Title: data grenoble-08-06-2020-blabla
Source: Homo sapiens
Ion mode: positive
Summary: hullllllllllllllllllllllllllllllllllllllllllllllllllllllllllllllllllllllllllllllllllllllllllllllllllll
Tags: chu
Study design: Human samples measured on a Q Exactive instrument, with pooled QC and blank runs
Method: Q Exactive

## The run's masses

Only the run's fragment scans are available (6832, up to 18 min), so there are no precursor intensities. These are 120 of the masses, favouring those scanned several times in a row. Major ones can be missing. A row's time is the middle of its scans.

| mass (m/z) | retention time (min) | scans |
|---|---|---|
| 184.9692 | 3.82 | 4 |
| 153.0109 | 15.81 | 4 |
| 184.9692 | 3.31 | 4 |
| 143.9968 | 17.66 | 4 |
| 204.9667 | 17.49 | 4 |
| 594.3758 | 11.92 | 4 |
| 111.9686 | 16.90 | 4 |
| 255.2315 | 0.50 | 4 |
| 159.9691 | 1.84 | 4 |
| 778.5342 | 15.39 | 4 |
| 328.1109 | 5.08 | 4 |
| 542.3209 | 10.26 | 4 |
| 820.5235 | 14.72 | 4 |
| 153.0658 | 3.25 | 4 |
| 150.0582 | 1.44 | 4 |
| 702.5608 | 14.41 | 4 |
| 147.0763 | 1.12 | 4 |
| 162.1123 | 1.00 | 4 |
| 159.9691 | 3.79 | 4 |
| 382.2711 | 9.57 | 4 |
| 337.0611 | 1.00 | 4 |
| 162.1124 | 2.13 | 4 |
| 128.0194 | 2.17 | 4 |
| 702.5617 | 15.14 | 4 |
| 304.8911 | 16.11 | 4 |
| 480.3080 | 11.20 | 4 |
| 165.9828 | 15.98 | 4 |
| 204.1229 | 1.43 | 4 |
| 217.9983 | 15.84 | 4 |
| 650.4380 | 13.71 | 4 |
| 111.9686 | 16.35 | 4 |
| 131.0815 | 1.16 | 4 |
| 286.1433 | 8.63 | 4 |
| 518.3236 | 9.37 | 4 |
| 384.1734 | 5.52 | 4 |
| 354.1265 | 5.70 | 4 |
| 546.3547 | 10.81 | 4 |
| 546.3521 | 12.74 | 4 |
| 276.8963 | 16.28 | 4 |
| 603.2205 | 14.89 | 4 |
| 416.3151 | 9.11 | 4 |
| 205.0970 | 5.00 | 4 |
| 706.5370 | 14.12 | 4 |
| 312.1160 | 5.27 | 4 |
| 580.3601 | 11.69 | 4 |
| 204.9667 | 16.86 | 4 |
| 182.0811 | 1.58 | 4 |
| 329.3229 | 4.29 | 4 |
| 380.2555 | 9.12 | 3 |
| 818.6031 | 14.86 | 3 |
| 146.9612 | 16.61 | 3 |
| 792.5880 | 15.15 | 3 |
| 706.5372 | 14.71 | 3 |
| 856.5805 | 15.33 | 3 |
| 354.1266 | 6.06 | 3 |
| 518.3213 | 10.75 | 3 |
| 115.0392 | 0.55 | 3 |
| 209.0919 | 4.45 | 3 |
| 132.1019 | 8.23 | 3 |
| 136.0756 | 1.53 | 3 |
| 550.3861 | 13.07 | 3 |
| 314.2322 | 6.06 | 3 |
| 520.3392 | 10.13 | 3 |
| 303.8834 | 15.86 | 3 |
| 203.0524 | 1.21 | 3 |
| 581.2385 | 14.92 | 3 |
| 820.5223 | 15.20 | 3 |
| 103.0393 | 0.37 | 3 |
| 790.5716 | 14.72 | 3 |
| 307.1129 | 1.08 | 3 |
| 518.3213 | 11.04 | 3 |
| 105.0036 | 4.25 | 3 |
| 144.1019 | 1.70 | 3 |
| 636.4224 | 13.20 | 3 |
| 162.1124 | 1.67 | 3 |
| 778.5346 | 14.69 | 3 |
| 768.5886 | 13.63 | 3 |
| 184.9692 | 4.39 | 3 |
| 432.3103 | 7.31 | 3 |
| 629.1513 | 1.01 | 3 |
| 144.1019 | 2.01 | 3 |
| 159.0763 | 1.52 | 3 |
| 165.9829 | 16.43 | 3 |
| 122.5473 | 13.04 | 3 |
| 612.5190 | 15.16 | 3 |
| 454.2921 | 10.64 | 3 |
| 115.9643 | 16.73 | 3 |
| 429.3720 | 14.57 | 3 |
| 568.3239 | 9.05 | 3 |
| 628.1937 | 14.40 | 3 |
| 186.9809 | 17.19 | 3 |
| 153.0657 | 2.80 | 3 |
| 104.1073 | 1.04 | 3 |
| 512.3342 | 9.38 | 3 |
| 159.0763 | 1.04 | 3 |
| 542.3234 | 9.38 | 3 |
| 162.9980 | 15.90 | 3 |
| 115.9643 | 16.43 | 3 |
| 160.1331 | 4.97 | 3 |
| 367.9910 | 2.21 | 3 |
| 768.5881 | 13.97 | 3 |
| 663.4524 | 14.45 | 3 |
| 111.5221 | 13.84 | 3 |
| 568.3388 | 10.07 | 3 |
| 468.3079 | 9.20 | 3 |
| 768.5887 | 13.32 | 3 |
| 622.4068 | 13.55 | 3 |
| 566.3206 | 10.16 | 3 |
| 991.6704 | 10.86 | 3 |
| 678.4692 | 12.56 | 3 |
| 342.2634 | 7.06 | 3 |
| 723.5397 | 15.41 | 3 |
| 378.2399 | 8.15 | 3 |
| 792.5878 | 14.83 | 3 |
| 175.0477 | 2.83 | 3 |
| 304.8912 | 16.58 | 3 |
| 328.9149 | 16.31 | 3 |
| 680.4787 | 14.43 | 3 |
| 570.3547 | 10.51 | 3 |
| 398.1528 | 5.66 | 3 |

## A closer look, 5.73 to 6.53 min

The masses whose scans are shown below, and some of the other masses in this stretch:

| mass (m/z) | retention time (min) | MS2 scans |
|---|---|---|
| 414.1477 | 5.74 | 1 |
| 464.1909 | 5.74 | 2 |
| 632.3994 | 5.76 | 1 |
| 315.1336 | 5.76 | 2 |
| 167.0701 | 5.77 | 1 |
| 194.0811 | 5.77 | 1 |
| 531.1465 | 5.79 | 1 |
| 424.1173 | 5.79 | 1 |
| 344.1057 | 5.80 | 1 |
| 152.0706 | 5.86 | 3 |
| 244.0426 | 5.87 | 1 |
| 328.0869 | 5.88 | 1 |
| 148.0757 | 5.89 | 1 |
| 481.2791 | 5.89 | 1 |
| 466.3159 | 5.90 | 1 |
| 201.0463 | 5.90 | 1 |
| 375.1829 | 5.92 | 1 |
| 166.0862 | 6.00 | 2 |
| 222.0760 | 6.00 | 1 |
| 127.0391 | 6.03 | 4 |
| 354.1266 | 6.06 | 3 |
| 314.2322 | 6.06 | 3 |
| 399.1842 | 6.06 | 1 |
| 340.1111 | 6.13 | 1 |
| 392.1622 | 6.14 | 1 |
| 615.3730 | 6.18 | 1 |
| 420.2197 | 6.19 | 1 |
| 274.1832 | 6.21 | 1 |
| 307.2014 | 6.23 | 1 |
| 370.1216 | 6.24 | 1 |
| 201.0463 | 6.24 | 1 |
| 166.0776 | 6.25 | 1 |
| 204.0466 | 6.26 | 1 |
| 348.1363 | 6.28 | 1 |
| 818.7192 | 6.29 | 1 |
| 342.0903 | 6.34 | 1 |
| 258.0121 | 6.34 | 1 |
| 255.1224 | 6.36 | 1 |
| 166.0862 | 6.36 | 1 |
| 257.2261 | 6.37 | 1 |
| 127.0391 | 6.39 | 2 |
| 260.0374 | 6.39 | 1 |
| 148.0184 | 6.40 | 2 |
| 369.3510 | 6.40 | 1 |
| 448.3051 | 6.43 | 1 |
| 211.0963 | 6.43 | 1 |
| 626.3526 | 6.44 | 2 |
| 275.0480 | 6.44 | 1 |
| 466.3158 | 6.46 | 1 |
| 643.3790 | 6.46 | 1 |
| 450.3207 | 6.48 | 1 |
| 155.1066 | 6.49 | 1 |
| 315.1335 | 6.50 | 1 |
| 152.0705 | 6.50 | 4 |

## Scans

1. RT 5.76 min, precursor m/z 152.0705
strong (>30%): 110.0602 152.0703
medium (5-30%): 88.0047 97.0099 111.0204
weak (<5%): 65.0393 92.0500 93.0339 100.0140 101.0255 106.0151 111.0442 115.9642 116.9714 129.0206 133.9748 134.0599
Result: [M+H]+ of C8H9NO2: Acetaminophen, CC(=O)Nc1ccc(O)cc1.
Peak formulas, by exact mass: 110.0602 = C6H8NO+ | 152.0703 = C8H10NO2+ precursor
Ranked candidates for C8H9NO2 [M+H]+: Acetaminophen, CC(=O)Nc1ccc(O)cc1: 0.96 | something else: 0.04

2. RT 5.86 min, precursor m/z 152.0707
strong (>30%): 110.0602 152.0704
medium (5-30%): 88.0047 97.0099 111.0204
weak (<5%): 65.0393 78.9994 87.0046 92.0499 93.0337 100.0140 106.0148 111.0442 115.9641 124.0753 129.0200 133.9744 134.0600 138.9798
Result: [M+H]+ of C8H9NO2: Acetaminophen, CC(=O)Nc1ccc(O)cc1.
Peak formulas, by exact mass: 110.0602 = C6H8NO+ | 134.0600 = C8H8NO+ | 152.0704 = C8H10NO2+ precursor
Ranked candidates for C8H9NO2 [M+H]+: Acetaminophen, CC(=O)Nc1ccc(O)cc1: 0.96 | something else: 0.04

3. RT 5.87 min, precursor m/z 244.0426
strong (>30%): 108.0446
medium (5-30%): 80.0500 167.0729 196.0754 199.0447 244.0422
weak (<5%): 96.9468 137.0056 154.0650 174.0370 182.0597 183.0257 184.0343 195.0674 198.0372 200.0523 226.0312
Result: C13H10NO2S+; most likely C13H9NO2S as [M+H]+. No structure assigned.
Peak formulas, by exact mass: 80.0500 = C5H6N+ | 108.0446 = C6H6NO+ | 196.0754 = C13H10NO+ | 199.0447 = C12H9NS+• | 244.0422 = C13H10NO2S+ precursor

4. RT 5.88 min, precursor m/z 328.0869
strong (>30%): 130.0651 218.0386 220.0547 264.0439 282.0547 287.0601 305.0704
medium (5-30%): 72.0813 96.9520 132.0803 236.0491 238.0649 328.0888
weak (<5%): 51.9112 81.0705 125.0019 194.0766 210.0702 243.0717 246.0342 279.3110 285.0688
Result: By mass alone: 72.0813 C4H10N+. No confident formula. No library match.

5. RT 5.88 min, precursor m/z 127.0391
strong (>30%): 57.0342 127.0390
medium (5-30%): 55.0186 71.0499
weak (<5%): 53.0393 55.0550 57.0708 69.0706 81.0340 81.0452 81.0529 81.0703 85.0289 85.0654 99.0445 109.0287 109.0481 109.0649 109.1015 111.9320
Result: Composition C6H7O3+; not identified further.
Peak formulas, by exact mass: 53.0393 = C4H5+ | 55.0186 = C3H3O+ | 55.0550 = C4H7+ | 57.0342 = C3H5O+ | 71.0499 = C4H7O+ | 81.0340 = C5H5O+ | 85.0289 = C4H5O2+ | 99.0445 = C5H7O2+ | 109.0287 = C6H5O2+ | 127.0390 = C6H7O3+ precursor

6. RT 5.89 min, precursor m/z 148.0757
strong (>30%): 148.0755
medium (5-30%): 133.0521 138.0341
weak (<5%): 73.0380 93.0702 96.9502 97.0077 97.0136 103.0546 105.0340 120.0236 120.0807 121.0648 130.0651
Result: C9H10NO+; most likely C9H9NO as [M+H]+. No structure assigned. Class: Indoles and derivatives.
Peak formulas, by exact mass: 93.0702 = C7H9+ | 103.0546 = C8H7+ | 105.0340 = C7H5O+ | 120.0807 = C8H10N+ | 121.0648 = C8H9O+ | 130.0651 = C9H8N+ | 133.0521 = C8H7NO+• | 148.0755 = C9H10NO+ precursor
Ranked candidates for C9H9NO [M+H]+: 3-methyl-2-oxindole, CC1C(O)=Nc2ccccc21: 0.23 | 3-methyl-1H-indol-5-ol, Cc1c[nH]c2ccc(O)cc12: 0.04 | something else: 0.73

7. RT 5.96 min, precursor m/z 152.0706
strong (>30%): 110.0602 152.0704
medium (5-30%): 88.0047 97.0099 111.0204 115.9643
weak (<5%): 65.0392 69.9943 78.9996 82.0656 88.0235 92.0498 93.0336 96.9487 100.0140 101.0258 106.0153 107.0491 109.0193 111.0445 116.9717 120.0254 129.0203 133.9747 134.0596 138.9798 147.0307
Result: [M+H]+ of C8H9NO2: Acetaminophen, CC(=O)Nc1ccc(O)cc1.
Peak formulas, by exact mass: 110.0602 = C6H8NO+ | 152.0704 = C8H10NO2+ precursor
Ranked candidates for C8H9NO2 [M+H]+: Acetaminophen, CC(=O)Nc1ccc(O)cc1: 0.96 | something else: 0.04

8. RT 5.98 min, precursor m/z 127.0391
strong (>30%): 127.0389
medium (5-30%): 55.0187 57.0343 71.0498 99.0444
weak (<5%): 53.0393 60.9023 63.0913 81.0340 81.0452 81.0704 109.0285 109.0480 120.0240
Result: Composition C6H7O3+; not identified further.
Peak formulas, by exact mass: 53.0393 = C4H5+ | 55.0187 = C3H3O+ | 57.0343 = C3H5O+ | 71.0498 = C4H7O+ | 81.0340 = C5H5O+ | 99.0444 = C5H7O2+ | 109.0285 = C6H5O2+ | 127.0389 = C6H7O3+ precursor

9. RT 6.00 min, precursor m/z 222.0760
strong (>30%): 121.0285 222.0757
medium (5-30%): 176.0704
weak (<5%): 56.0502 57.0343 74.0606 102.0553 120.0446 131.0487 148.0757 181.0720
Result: C11H12NO4+; most likely C11H11NO4 as [M+H]+. No structure assigned.
Peak formulas, by exact mass: 121.0285 = C7H5O2+ | 148.0757 = C9H10NO+ | 176.0704 = C10H10NO2+ | 222.0757 = C11H12NO4+ precursor
Ranked candidates for C11H11NO4 [M+H]+: Vulnibactin 2, CC1OC(c2ccccc2O)=NC1C(=O)O: 0.39 | CC1(C(=O)O)COC(c2ccccc2O)=N1: 0.23 | something else: 0.38

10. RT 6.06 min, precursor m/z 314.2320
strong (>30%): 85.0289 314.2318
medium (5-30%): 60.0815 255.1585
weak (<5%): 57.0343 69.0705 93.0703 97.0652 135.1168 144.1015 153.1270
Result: CAR 10:1, C17H32NO4, [M]+ (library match).
Peak formulas, by exact mass: 60.0815 = C3H10N+ | 85.0289 = C4H5O2+ | 135.1168 = C10H15+ | 153.1270 = C10H17O+ | 314.2318 = C17H32NO4+ precursor

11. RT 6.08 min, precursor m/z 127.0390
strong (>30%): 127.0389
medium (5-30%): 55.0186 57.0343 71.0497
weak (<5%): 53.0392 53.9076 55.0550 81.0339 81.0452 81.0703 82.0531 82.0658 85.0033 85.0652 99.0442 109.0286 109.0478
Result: Composition C6H7O3+; not identified further.
Peak formulas, by exact mass: 53.0392 = C4H5+ | 55.0186 = C3H3O+ | 55.0550 = C4H7+ | 57.0343 = C3H5O+ | 71.0497 = C4H7O+ | 81.0339 = C5H5O+ | 99.0442 = C5H7O2+ | 109.0286 = C6H5O2+ | 127.0389 = C6H7O3+ precursor

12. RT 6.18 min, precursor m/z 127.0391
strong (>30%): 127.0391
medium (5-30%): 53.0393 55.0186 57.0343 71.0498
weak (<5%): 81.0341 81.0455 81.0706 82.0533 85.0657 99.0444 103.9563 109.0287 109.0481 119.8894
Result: Composition C6H7O3+; not identified further.
Peak formulas, by exact mass: 53.0393 = C4H5+ | 55.0186 = C3H3O+ | 57.0343 = C3H5O+ | 71.0498 = C4H7O+ | 81.0341 = C5H5O+ | 99.0444 = C5H7O2+ | 109.0287 = C6H5O2+ | 127.0391 = C6H7O3+ precursor

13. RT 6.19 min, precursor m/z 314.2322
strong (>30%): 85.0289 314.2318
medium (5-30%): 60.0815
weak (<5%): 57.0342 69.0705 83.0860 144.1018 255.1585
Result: [M+H]+ of CAR 10:1, C17H31NO4 (rule-based lipid annotation). The chain is known only by its carbons and double bonds.
Peak formulas, by exact mass: 60.0815 = C3H10N+ | 85.0289 = C4H5O2+ | 314.2318 = C17H32NO4+ precursor

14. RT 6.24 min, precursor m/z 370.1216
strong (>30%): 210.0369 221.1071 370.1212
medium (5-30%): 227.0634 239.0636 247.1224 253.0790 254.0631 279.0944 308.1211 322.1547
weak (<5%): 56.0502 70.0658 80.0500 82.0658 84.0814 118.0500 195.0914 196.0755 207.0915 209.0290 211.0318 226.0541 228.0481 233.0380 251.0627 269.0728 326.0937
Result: C19H20N3O3S+; most likely C19H19N3O3S as [M+H]+. No structure assigned. Class: Benzothiazepines.
Peak formulas, by exact mass: 56.0502 = C3H6N+ | 70.0658 = C4H8N+ | 82.0658 = C5H8N+ | 84.0814 = C5H10N+ | 118.0500 = C4H8NO3+ | 195.0914 = C13H11N2+ | 210.0369 = C13H8NS+ | 221.1071 = C15H13N2+ | 226.0541 = C10H12NO3S+ | 227.0634 = C13H11N2S+ | 228.0481 = C13H10NOS+ | 233.0380 = C11H9N2O2S+ | 239.0636 = C14H11N2S+ | 253.0790 = C15H13N2S+ | 254.0631 = C15H12NOS+ | 370.1212 = C19H20N3O3S+ precursor
Ranked candidates for C19H19N3O3S [M+H]+: O=C(O)C[N+]1([O-])CCN(C2=Nc3ccccc3Sc3ccccc32)CC1 (in silico): 0.19 | something else: 0.81

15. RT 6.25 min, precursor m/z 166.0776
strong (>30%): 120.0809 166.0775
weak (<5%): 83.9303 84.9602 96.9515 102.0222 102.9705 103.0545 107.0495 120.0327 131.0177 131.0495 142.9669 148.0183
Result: No confident formula. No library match.

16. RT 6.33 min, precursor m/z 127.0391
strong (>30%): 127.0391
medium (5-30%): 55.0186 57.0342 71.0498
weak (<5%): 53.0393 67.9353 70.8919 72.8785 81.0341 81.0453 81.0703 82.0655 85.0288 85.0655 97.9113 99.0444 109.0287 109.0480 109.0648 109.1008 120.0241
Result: Composition C6H7O3+; not identified further.
Peak formulas, by exact mass: 53.0393 = C4H5+ | 55.0186 = C3H3O+ | 57.0342 = C3H5O+ | 71.0498 = C4H7O+ | 81.0341 = C5H5O+ | 85.0288 = C4H5O2+ | 99.0444 = C5H7O2+ | 109.0287 = C6H5O2+ | 127.0391 = C6H7O3+ precursor

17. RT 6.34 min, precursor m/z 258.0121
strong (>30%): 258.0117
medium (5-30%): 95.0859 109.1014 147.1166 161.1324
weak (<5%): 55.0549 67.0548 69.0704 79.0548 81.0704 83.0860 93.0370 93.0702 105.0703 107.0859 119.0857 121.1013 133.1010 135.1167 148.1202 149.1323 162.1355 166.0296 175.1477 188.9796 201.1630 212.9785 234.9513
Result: No confident formula. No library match.

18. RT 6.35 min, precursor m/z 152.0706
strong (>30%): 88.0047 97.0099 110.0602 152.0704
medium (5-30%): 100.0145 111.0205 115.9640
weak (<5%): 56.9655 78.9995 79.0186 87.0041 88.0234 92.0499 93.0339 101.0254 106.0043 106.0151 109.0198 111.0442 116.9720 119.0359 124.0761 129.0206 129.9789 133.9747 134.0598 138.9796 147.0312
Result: [M+H]+ of C8H9NO2: Acetaminophen, CC(=O)Nc1ccc(O)cc1.
Peak formulas, by exact mass: 110.0602 = C6H8NO+ | 134.0598 = C8H8NO+ | 152.0704 = C8H10NO2+ precursor
Ranked candidates for C8H9NO2 [M+H]+: Acetaminophen, CC(=O)Nc1ccc(O)cc1: 0.96 | something else: 0.04

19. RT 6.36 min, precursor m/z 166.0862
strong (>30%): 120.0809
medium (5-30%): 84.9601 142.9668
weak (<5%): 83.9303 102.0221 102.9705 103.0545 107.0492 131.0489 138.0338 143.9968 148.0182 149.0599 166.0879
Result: Composition C9H12NO2+; not identified further. Class: Carboxylic acids and derivatives.
Peak formulas, by exact mass: 103.0545 = C8H7+ | 120.0809 = C8H10N+ | 166.0879 = C9H12NO2+ precursor

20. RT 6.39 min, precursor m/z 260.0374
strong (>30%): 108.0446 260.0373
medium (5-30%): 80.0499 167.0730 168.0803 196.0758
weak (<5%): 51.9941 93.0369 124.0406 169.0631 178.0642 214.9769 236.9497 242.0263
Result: Ion formula probably C13H10NO3S+.
Peak formulas, by exact mass: 80.0499 = C5H6N+ | 108.0446 = C6H6NO+ | 167.0730 = C12H9N+• | 168.0803 = C12H10N+ | 196.0758 = C13H10NO+ | 260.0373 = C13H10NO3S+ precursor

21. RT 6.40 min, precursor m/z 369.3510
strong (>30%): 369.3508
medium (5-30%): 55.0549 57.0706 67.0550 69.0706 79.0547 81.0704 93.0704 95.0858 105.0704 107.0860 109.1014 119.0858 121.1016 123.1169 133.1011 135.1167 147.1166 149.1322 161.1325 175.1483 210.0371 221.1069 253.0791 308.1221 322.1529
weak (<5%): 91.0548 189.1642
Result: Composition C27H45+; not identified further. Class: Steroids and steroid derivatives.
Peak formulas, by exact mass: 55.0549 = C4H7+ | 57.0706 = C4H9+ | 67.0550 = C5H7+ | 69.0706 = C5H9+ | 79.0547 = C6H7+ | 81.0704 = C6H9+ | 91.0548 = C7H7+ | 93.0704 = C7H9+ | 95.0858 = C7H11+ | 105.0704 = C8H9+ | 107.0860 = C8H11+ | 109.1014 = C8H13+ | 119.0858 = C9H11+ | 121.1016 = C9H13+ | 123.1169 = C9H15+ | 133.1011 = C10H13+ | 135.1167 = C10H15+ | 147.1166 = C11H15+ | 149.1322 = C11H17+ | 161.1325 = C12H17+ | 175.1483 = C13H19+ | 189.1642 = C14H21+ | 369.3508 = C27H45+ precursor

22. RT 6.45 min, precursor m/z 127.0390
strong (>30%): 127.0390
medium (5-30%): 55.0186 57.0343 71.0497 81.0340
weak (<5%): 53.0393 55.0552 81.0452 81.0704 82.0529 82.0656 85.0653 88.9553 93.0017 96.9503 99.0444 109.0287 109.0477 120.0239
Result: Composition C6H7O3+; not identified further.
Peak formulas, by exact mass: 53.0393 = C4H5+ | 55.0186 = C3H3O+ | 55.0552 = C4H7+ | 57.0343 = C3H5O+ | 71.0497 = C4H7O+ | 81.0340 = C5H5O+ | 99.0444 = C5H7O2+ | 109.0287 = C6H5O2+ | 127.0390 = C6H7O3+ precursor

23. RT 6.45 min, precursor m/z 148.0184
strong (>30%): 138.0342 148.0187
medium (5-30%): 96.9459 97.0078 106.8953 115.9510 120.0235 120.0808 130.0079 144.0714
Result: Precursor loses CO to 120.0235. No confident formula. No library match.

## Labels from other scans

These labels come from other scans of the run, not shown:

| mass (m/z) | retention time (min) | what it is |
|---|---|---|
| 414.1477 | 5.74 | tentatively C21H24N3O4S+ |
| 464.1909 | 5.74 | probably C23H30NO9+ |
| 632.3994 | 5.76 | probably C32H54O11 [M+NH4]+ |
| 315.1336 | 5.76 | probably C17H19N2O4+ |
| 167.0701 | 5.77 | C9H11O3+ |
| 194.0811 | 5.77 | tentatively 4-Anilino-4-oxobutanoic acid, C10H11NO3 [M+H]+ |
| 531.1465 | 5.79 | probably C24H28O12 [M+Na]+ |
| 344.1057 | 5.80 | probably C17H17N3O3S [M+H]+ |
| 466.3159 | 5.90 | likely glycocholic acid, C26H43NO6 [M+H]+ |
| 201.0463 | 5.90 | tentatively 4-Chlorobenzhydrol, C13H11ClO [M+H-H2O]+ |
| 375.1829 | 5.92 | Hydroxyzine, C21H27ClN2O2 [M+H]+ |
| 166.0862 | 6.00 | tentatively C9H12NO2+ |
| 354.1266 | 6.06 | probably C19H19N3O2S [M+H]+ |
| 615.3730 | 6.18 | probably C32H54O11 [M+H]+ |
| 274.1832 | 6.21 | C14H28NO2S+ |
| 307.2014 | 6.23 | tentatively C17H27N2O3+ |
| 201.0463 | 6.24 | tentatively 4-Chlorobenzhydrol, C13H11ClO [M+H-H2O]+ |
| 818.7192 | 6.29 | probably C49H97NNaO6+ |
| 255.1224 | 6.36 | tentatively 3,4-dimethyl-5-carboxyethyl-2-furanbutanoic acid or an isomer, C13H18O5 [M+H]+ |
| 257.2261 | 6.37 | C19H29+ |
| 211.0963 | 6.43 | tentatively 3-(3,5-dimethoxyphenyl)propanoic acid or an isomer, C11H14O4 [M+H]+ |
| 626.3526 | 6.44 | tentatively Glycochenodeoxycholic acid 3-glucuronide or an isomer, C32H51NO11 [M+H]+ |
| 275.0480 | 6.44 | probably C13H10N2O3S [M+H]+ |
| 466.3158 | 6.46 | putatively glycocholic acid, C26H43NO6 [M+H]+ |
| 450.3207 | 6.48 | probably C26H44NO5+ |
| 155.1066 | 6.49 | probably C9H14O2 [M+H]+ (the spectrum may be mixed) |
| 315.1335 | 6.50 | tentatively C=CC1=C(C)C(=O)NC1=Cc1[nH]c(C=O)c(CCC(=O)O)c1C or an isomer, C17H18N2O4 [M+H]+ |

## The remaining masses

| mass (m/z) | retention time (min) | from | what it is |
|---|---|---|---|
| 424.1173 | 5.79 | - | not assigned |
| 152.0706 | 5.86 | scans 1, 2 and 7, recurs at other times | Acetaminophen, C8H9NO2 [M+H]+ (perhaps background, or a peak's tail) |
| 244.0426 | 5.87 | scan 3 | probably C13H9NO2S [M+H]+ |
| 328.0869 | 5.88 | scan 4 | not assigned |
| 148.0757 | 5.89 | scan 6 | probably C9H9NO [M+H]+ |
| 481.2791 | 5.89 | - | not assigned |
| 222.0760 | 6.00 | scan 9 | probably C11H11NO4 [M+H]+ |
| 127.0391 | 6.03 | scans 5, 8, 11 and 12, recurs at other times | C6H7O3+ (perhaps background, or a peak's tail) |
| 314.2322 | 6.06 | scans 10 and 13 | putatively CAR 10:1, C17H32NO4 [M]+ |
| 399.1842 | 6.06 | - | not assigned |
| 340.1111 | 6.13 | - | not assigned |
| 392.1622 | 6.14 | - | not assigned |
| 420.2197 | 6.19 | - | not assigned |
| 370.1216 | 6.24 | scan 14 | probably C19H19N3O3S [M+H]+ |
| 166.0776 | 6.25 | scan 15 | not assigned |
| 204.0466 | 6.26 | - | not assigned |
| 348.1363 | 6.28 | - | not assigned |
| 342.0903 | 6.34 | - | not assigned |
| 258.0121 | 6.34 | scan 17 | not assigned |
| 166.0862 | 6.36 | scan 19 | C9H12NO2+ |
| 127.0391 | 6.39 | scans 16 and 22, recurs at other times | C6H7O3+ (perhaps background, or a peak's tail) |
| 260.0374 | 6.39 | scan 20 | tentatively C13H10NO3S+ |
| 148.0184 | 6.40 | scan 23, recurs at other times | not assigned (perhaps background, or a peak's tail) |
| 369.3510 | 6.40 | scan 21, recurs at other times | C27H45+ (perhaps background, or a peak's tail) |
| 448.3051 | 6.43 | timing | probably [M+H-H2O]+ of the molecule that gives 466.3158 (putatively glycocholic acid) |
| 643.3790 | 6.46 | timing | probably [M+NH4]+ of the molecule that gives 626.3526 (tentatively Glycochenodeoxycholic acid 3-glucuronide or an isomer) |
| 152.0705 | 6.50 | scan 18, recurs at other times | Acetaminophen, C8H9NO2 [M+H]+ (perhaps background, or a peak's tail) |

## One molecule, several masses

- At 6.44 min, 2 masses probably come from one molecule, tentatively Glycochenodeoxycholic acid 3-glucuronide or an isomer (C32H51NO11): 626.3526 [M+H]+ and 643.3790 [M+NH4]+.
- At 6.46 min, 2 masses probably come from one molecule, putatively glycocholic acid (C26H43NO6): 466.3158 [M+H]+ and 448.3051 [M+H-H2O]+.